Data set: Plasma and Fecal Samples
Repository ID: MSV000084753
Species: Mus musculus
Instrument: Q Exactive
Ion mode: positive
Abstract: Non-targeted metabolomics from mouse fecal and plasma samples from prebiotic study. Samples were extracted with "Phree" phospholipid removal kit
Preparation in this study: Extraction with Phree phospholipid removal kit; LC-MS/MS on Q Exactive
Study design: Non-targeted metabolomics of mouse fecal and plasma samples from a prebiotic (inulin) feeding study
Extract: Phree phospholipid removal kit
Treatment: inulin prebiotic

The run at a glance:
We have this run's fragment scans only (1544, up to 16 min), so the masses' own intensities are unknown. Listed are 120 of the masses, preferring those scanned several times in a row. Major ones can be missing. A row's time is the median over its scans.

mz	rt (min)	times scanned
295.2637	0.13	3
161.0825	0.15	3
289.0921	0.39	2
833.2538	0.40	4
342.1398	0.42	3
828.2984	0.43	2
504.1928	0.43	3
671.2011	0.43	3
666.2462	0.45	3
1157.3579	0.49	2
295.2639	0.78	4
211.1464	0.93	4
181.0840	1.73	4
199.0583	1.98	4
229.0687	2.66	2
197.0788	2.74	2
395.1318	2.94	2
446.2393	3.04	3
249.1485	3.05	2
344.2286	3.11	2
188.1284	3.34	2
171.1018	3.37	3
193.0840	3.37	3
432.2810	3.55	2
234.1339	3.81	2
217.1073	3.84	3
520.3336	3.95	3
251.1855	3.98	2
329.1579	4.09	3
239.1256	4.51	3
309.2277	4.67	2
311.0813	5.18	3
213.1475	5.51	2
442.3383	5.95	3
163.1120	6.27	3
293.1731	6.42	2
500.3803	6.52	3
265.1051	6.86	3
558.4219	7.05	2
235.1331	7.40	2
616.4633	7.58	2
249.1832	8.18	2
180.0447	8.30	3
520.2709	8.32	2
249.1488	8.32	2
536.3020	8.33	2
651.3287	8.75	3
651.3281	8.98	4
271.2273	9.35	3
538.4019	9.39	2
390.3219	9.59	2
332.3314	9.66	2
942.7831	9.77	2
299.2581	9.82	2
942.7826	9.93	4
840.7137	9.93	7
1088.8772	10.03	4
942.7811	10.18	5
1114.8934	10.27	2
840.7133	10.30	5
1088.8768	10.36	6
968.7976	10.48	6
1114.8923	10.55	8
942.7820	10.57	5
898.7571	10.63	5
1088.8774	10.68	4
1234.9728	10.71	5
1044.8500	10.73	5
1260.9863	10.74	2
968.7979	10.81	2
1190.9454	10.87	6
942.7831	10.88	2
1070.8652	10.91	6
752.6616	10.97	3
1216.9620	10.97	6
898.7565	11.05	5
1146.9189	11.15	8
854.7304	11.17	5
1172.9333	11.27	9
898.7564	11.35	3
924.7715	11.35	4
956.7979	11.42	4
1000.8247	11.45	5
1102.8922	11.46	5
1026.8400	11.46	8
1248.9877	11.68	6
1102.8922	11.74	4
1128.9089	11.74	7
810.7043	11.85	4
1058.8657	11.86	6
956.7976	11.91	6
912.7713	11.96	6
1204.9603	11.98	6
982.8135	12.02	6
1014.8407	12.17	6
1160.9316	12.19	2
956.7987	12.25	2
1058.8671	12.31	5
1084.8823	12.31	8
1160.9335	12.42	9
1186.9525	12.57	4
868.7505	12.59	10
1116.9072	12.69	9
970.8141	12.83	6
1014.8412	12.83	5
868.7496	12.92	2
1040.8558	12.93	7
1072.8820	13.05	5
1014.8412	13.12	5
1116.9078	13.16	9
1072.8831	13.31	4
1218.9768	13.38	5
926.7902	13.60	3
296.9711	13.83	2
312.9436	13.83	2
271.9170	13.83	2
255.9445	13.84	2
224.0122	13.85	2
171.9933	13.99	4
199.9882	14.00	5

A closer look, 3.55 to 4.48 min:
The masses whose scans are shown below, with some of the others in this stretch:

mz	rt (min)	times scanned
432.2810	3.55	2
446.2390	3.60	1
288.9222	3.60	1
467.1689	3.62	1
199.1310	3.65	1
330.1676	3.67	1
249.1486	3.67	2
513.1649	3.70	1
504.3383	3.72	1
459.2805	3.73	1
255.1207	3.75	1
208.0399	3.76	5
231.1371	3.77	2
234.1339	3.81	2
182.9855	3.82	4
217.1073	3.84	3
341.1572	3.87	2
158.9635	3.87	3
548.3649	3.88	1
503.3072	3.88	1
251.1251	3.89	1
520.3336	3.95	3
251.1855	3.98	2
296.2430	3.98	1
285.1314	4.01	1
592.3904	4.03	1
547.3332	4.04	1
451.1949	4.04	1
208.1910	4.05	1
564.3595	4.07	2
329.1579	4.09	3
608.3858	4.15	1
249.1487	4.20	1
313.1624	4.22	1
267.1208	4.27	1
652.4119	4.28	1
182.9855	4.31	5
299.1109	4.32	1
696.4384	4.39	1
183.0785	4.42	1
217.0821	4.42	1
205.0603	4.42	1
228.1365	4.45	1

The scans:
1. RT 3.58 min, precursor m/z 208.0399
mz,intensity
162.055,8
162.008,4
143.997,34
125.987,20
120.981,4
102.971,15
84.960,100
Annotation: Probably not a sample metabolite as such: calcium adduct ion, CaC7H10N3O2+. Estimated probability 0.80.

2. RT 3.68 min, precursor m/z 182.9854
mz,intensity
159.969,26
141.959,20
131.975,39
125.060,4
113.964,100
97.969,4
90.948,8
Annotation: Reads as inorganic or metal-containing ion. Estimated probability 0.80.

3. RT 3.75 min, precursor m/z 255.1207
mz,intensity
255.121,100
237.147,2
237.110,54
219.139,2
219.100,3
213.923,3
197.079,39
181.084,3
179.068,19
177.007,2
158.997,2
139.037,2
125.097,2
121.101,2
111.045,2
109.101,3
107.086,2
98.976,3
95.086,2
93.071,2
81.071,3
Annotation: Likely formula C11H20O5 ([M+Na]+, ion C11H20NaO5+). Estimated probability 0.87.
Annotated peaks: 255.121 C11H20NaO5+ (precursor) | 237.110 C11H18NaO4+ (loss of H2O) | 197.079 C8H14NaO4+ (loss of C3H6O) | 181.084 C8H14NaO3+ (loss of C3H6O2) | 179.068 C8H12NaO3+ (loss of C3H8O2) | 139.037 C5H8NaO3+ | 109.101 C8H13+ | 81.071 C6H9+

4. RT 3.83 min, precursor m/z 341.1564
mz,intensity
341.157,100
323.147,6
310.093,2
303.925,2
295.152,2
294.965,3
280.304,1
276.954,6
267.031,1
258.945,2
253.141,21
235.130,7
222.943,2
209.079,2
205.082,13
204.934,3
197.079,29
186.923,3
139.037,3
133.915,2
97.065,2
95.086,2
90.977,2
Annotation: Tentative composition C15H26NaO7+.

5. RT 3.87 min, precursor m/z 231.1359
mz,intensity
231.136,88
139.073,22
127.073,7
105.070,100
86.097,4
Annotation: Tentatively 2-N-[(2-methylphenyl)methyl]-1,3,5-triazine-2,4,6-triamine, Cc1ccccc1CNc1nc(N)nc(N)n1 (C11H14N6, [M+H]+). Estimated probability 0.50.
Structure candidates for C11H14N6 [M+H]+, most likely first: 2-N-[(2-methylphenyl)methyl]-1,3,5-triazine-2,4,6-triamine, Cc1ccccc1CNc1nc(N)nc(N)n1 50% | 2-N-[(4-methylphenyl)methyl]-1,3,5-triazine-2,4,6-triamine, Cc1ccc(CNc2nc(N)nc(N)n2)cc1 4% | not listed 46%
Annotated peaks: 231.136 C11H15N6+ (precursor) | 86.097 C5H12N+

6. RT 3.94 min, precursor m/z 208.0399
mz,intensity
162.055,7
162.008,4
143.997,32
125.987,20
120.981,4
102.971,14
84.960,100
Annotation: Probably not a sample metabolite as such: calcium adduct ion, CaC7H10N3O2+. Estimated probability 0.80.

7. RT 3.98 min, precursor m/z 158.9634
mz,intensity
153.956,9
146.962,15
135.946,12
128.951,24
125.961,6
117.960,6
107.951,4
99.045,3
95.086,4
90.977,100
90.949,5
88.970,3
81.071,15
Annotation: Reads as salt cluster ion. Estimated probability 0.80.

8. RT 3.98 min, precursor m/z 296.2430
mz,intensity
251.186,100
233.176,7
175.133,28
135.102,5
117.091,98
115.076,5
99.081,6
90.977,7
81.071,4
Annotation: Tentatively CCOCC(C)OCC(C)OCC(C)OCC(C)O (C14H30O5, [M+NH4]+). Estimated probability 0.62. Class: Organooxygen compounds.
Structure candidates for C14H30O5 [M+NH4]+, most likely first: CCOCC(C)OCC(C)OCC(C)OCC(C)O 62% | 2-[2-[2-(2-ethoxypropoxy)propoxy]propoxy]propan-1-ol, CCOC(C)COC(C)COC(C)COC(C)CO 6% | not listed 32%
Annotated peaks: 251.186 C12H27O5+ (loss of C2H7N) | 233.176 C12H25O4+ | 135.102 C6H15O3+ | 117.091 C6H13O2+ | 115.076 C6H11O2+ | 99.081 C6H11O+ | 81.071 C6H9+

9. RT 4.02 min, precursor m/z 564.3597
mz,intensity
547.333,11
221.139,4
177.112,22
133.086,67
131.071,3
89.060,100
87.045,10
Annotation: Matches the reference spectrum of dodecaethylene glycol. Formula C24H50O13, ion [M+NH4]+, structure OCCOCCOCCOCCOCCOCCOCCOCCOCCOCCOCCOCCO.
Annotated peaks: 547.333 C24H51O13+ (loss of NH3) | 221.139 C10H21O5+ from *CCOCCOCCOCCOCCO | 177.112 C8H17O4+ from *CCOCCOCCOCCO | 133.086 C6H13O3+ from *CCOCCOCCO | 131.071 C6H11O3+ | 89.060 C4H9O2+ from *CCOCCO | 87.045 C4H7O2+

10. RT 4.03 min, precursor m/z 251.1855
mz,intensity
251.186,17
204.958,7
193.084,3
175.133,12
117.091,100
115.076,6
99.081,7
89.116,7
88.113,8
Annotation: Likely formula C12H26O5 ([M+H]+, ion C12H27O5+). Estimated probability 0.97.
Structure candidates for C12H26O5 [M+H]+, most likely first: CC(O)COCC(C)OC(C)COCC(C)O 29% | Tetrapropylene glycol, CC(O)COC(C)COC(C)COC(C)CO 18% | CC(O)COC(C)COCC(C)OCC(C)O 17% | 1-[2-[2-(2-hydroxypropoxy)propoxy]propoxy]propan-2-ol, CC(O)COCC(C)OCC(C)OCC(C)O 9% | 3-[3-[3-(3-hydroxypropoxy)propoxy]propoxy]propan-1-ol, OCCCOCCCOCCCOCCCO 9% | not listed 18%
Annotated peaks: 251.186 C12H27O5+ (precursor) | 175.133 C9H19O3+ (loss of C3H8O2) | 117.091 C6H13O2+ | 115.076 C6H11O2+ | 99.081 C6H11O+

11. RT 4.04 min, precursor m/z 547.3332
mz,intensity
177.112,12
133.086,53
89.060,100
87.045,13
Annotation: Elutes with scan 9, and together they fit one molecule, C24H50O13, as [M+NH4]+ there and [M+H]+ here. That would make the ion C24H51O13+.
Annotated peaks: 177.112 C8H17O4+ | 133.086 C6H13O3+ | 89.060 C4H9O2+ | 87.045 C4H7O2+

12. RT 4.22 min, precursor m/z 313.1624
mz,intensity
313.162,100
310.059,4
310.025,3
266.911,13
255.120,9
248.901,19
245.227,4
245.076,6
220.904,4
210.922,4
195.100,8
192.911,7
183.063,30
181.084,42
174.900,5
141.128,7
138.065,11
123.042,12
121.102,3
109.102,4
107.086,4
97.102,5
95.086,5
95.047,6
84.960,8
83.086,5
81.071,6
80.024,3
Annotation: Likely formula C14H26O6 ([M+Na]+, ion C14H26NaO6+). Estimated probability 0.72.
Annotated peaks: 313.162 C14H26NaO6+ (precursor) | 255.120 C11H20NaO5+ (loss of C3H6O) | 195.100 C9H16NaO3+ | 183.063 C7H12NaO4+ | 181.084 C8H14NaO3+ | 141.128 C9H17O+ | 123.042 C5H8NaO2+ | 121.102 C9H13+ | 109.102 C8H13+ | 107.086 C8H11+ | 97.102 C7H13+ | 95.086 C7H11+ | 95.047 C4H8NaO+ | 83.086 C6H11+ | 81.071 C6H9+

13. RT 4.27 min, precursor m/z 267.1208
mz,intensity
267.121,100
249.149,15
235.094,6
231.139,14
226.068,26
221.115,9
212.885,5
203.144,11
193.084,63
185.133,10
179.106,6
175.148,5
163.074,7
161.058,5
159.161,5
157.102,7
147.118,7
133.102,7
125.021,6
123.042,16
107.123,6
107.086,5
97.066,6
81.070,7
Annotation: Composition C12H20NaO5+; not identified further. This ion alone may not settle the call. Estimated probability 0.93.
Annotated peaks: 267.121 C12H20NaO5+ (precursor) | 235.094 C11H16NaO4+ (loss of CH4O) | 221.115 C11H18NaO3+ (loss of CH2O2) | 193.084 C9H14NaO3+ (loss of C3H6O2) | 179.106 C11H15O2+ | 163.074 C8H12NaO2+ | 161.058 C8H10NaO2+ | 147.118 C11H15+ | 133.102 C10H13+ | 125.021 C4H6NaO3+ | 123.042 C5H8NaO2+ | 107.086 C8H11+ | 97.066 C6H9O+ | 81.070 C6H9+

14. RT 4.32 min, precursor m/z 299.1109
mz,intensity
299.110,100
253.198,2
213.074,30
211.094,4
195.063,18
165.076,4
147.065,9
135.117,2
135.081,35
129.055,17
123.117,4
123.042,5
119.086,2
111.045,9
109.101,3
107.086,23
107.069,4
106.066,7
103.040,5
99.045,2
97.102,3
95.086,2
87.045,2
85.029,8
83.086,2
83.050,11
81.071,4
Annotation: Likely formula C12H20O7 ([M+Na]+, ion C12H20NaO7+). Estimated probability 0.78.
Structure candidates for C12H20O7 [M+Na]+, most likely first: 3R-[3R-(3R-Hydroxybutyryloxy)-butyryloxy)buteric acid, CC(O)CC(=O)OC(C)CC(=O)OC(C)CC(=O)O 49% | not listed 51%
Annotated peaks: 299.110 C12H20NaO7+ (precursor) | 213.074 C8H14NaO5+ (loss of C4H6O2) | 211.094 C9H16NaO4+ (loss of C3H4O3) | 195.063 C8H12NaO4+ | 165.076 C6H13O5+ | 147.065 C6H11O4+ | 135.117 C10H15+ | 135.081 C9H11O+ | 129.055 C6H9O3+ | 123.117 C9H15+ | 123.042 C5H8NaO2+ | 119.086 C9H11+ | 111.045 C6H7O2+ | 109.101 C8H13+ | 107.086 C8H11+ | 103.040 C4H7O3+ | 99.045 C5H7O2+ | 97.102 C7H13+ | 95.086 C7H11+ | 87.045 C4H7O2+ | 85.029 C4H5O2+ | 83.086 C6H11+ | 83.050 C5H7O+ | 81.071 C6H9+

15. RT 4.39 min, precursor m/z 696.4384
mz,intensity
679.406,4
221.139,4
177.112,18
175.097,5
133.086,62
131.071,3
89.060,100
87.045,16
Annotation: [M+NH4]+ of C30H62O16, probably HO-PEG15-OH, OCCOCCOCCOCCOCCOCCOCCOCCOCCOCCOCCOCCOCCOCCOCCO. Estimated probability 0.89. Class: Organooxygen compounds.
Structure candidates for C30H62O16 [M+NH4]+, most likely first: HO-PEG15-OH, OCCOCCOCCOCCOCCOCCOCCOCCOCCOCCOCCOCCOCCOCCOCCO 89% | not listed 11%
Annotated peaks: 177.112 C8H17O4+ from *CCOCCOCCOCCO | 175.097 C8H15O4+ | 133.086 C6H13O3+ from *CCOCCOCCO | 89.060 C4H9O2+ from *CCOCCO | 87.045 C4H7O2+

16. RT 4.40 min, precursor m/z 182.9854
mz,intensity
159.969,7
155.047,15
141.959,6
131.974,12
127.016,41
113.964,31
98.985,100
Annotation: Reads as inorganic or metal-containing ion. Estimated probability 0.80.

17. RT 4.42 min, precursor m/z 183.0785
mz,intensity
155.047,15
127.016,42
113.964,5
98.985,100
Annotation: [M+H]+ of C6H15O4P; probably Triethyl phosphate, CCOP(=O)(OCC)OCC or a near isomer. Estimated probability 0.76.
Structure candidates for C6H15O4P [M+H]+, most likely first: Triethyl phosphate, CCOP(=O)(OCC)OCC 49% | not listed 51%
Annotated peaks: 155.047 C4H12O4P+ (loss of C2H4) | 127.016 C2H8O4P+ (loss of C4H8) | 98.985 H4O4P+ (loss of C6H12)

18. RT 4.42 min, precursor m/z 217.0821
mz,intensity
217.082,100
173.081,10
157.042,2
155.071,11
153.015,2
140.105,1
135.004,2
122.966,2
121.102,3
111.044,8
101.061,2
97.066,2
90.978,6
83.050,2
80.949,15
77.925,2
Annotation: Tentative composition C8H13N2O5+. The call may need more than this one scan.

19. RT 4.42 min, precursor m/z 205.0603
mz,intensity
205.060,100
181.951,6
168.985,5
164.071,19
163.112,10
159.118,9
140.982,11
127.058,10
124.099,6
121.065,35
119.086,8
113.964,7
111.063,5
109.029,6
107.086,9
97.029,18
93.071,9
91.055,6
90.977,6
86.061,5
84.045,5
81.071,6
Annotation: Elutes with scan 17, and together they fit one molecule, C6H15O4P, as [M+H]+ there and [M+Na]+ here. That would make the ion C6H15NaO4P+.

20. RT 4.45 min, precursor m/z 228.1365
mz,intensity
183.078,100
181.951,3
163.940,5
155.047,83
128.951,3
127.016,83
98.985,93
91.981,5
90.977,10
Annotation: Likely formula C8H19O4P ([M+NH4]+, ion C8H23NO4P+). Estimated probability 0.96.
Structure candidates for C8H19O4P [M+NH4]+, most likely first: butyl diethyl phosphate, CCCCOP(=O)(OCC)OCC 40% | diethyl 2-methylpropyl phosphate, CCOP(=O)(OCC)OCC(C)C 3% | not listed 57%
Annotated peaks: 183.078 C6H16O4P+ (loss of C2H7N) | 155.047 C4H12O4P+ (loss of C4H11N) | 127.016 C2H8O4P+ | 98.985 H4O4P+

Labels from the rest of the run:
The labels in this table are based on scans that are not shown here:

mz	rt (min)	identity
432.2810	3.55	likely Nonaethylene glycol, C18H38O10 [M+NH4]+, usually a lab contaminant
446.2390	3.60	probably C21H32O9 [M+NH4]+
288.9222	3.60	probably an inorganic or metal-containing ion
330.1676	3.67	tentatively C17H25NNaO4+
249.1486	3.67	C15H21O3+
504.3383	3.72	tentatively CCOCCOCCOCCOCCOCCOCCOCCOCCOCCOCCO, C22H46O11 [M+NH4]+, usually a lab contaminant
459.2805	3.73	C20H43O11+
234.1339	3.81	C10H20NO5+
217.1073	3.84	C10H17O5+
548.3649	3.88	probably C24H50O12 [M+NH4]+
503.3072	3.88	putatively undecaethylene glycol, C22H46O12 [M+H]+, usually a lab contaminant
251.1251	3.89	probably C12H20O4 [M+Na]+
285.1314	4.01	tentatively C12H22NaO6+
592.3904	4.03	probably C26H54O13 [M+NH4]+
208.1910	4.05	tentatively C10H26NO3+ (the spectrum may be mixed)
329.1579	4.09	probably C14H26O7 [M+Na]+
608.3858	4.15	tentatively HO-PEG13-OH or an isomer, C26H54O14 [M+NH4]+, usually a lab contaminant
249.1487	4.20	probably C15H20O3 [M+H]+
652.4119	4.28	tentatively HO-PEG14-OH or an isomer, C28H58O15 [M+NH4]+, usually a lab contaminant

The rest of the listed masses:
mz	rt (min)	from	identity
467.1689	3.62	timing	probably [M+K]+ of the molecule that gives 446.2390 (C21H32O9)
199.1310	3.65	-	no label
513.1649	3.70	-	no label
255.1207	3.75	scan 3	probably C11H20O5 [M+Na]+
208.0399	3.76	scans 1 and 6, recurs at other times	probably a calcium adduct ion (perhaps background, or a peak's tail)
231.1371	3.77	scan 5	tentatively 2-N-[(2-methylphenyl)methyl]-1,3,5-triazine-2,4,6-triamine, C11H14N6 [M+H]+
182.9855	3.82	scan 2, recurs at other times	probably an inorganic or metal-containing ion (perhaps background, or a peak's tail)
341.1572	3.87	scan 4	tentatively C15H26NaO7+
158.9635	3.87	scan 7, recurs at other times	probably a salt cluster ion (perhaps background, or a peak's tail)
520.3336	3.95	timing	probably [M+NH4]+ of the molecule that gives 503.3072 (putatively undecaethylene glycol), usually a lab contaminant
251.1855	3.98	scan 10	probably C12H26O5 [M+H]+
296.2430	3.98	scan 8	tentatively CCOCC(C)OCC(C)OCC(C)OCC(C)O, C14H30O5 [M+NH4]+, usually a lab contaminant
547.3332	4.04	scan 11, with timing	probably [M+H]+ of the molecule that gives 564.3595 (putatively dodecaethylene glycol), usually a lab contaminant
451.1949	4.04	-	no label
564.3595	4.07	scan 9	putatively dodecaethylene glycol, C24H50O13 [M+NH4]+, usually a lab contaminant
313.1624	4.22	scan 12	probably C14H26O6 [M+Na]+
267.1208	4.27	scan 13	probably C12H20NaO5+
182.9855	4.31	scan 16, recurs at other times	probably an inorganic or metal-containing ion (perhaps background, or a peak's tail)
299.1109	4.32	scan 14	probably C12H20O7 [M+Na]+
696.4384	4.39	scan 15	likely HO-PEG15-OH, C30H62O16 [M+NH4]+, usually a lab contaminant
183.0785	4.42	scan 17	likely Triethyl phosphate or an isomer, C6H15O4P [M+H]+, usually a lab contaminant
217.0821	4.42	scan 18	tentatively C8H13N2O5+
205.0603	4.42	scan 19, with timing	probably [M+Na]+ of the molecule that gives 183.0785 (likely Triethyl phosphate or an isomer), usually a lab contaminant
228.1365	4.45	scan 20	probably C8H19O4P [M+NH4]+

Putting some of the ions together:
- At 3.60 min, 2 masses probably come from one molecule, C21H32O9: 446.2390 [M+NH4]+ and 467.1689 [M+K]+.
- At 3.88 min, 2 masses probably come from one molecule, putatively undecaethylene glycol (C22H46O12), usually a lab contaminant: 503.3072 [M+H]+ and 520.3336 [M+NH4]+.
- At 4.07 min, 2 masses probably come from one molecule, putatively dodecaethylene glycol (C24H50O13), usually a lab contaminant: 564.3595 [M+NH4]+ and 547.3332 [M+H]+.
- At 4.42 min, 2 masses probably come from one molecule, likely Triethyl phosphate or an isomer (C6H15O4P), usually a lab contaminant: 183.0785 [M+H]+ and 205.0603 [M+Na]+.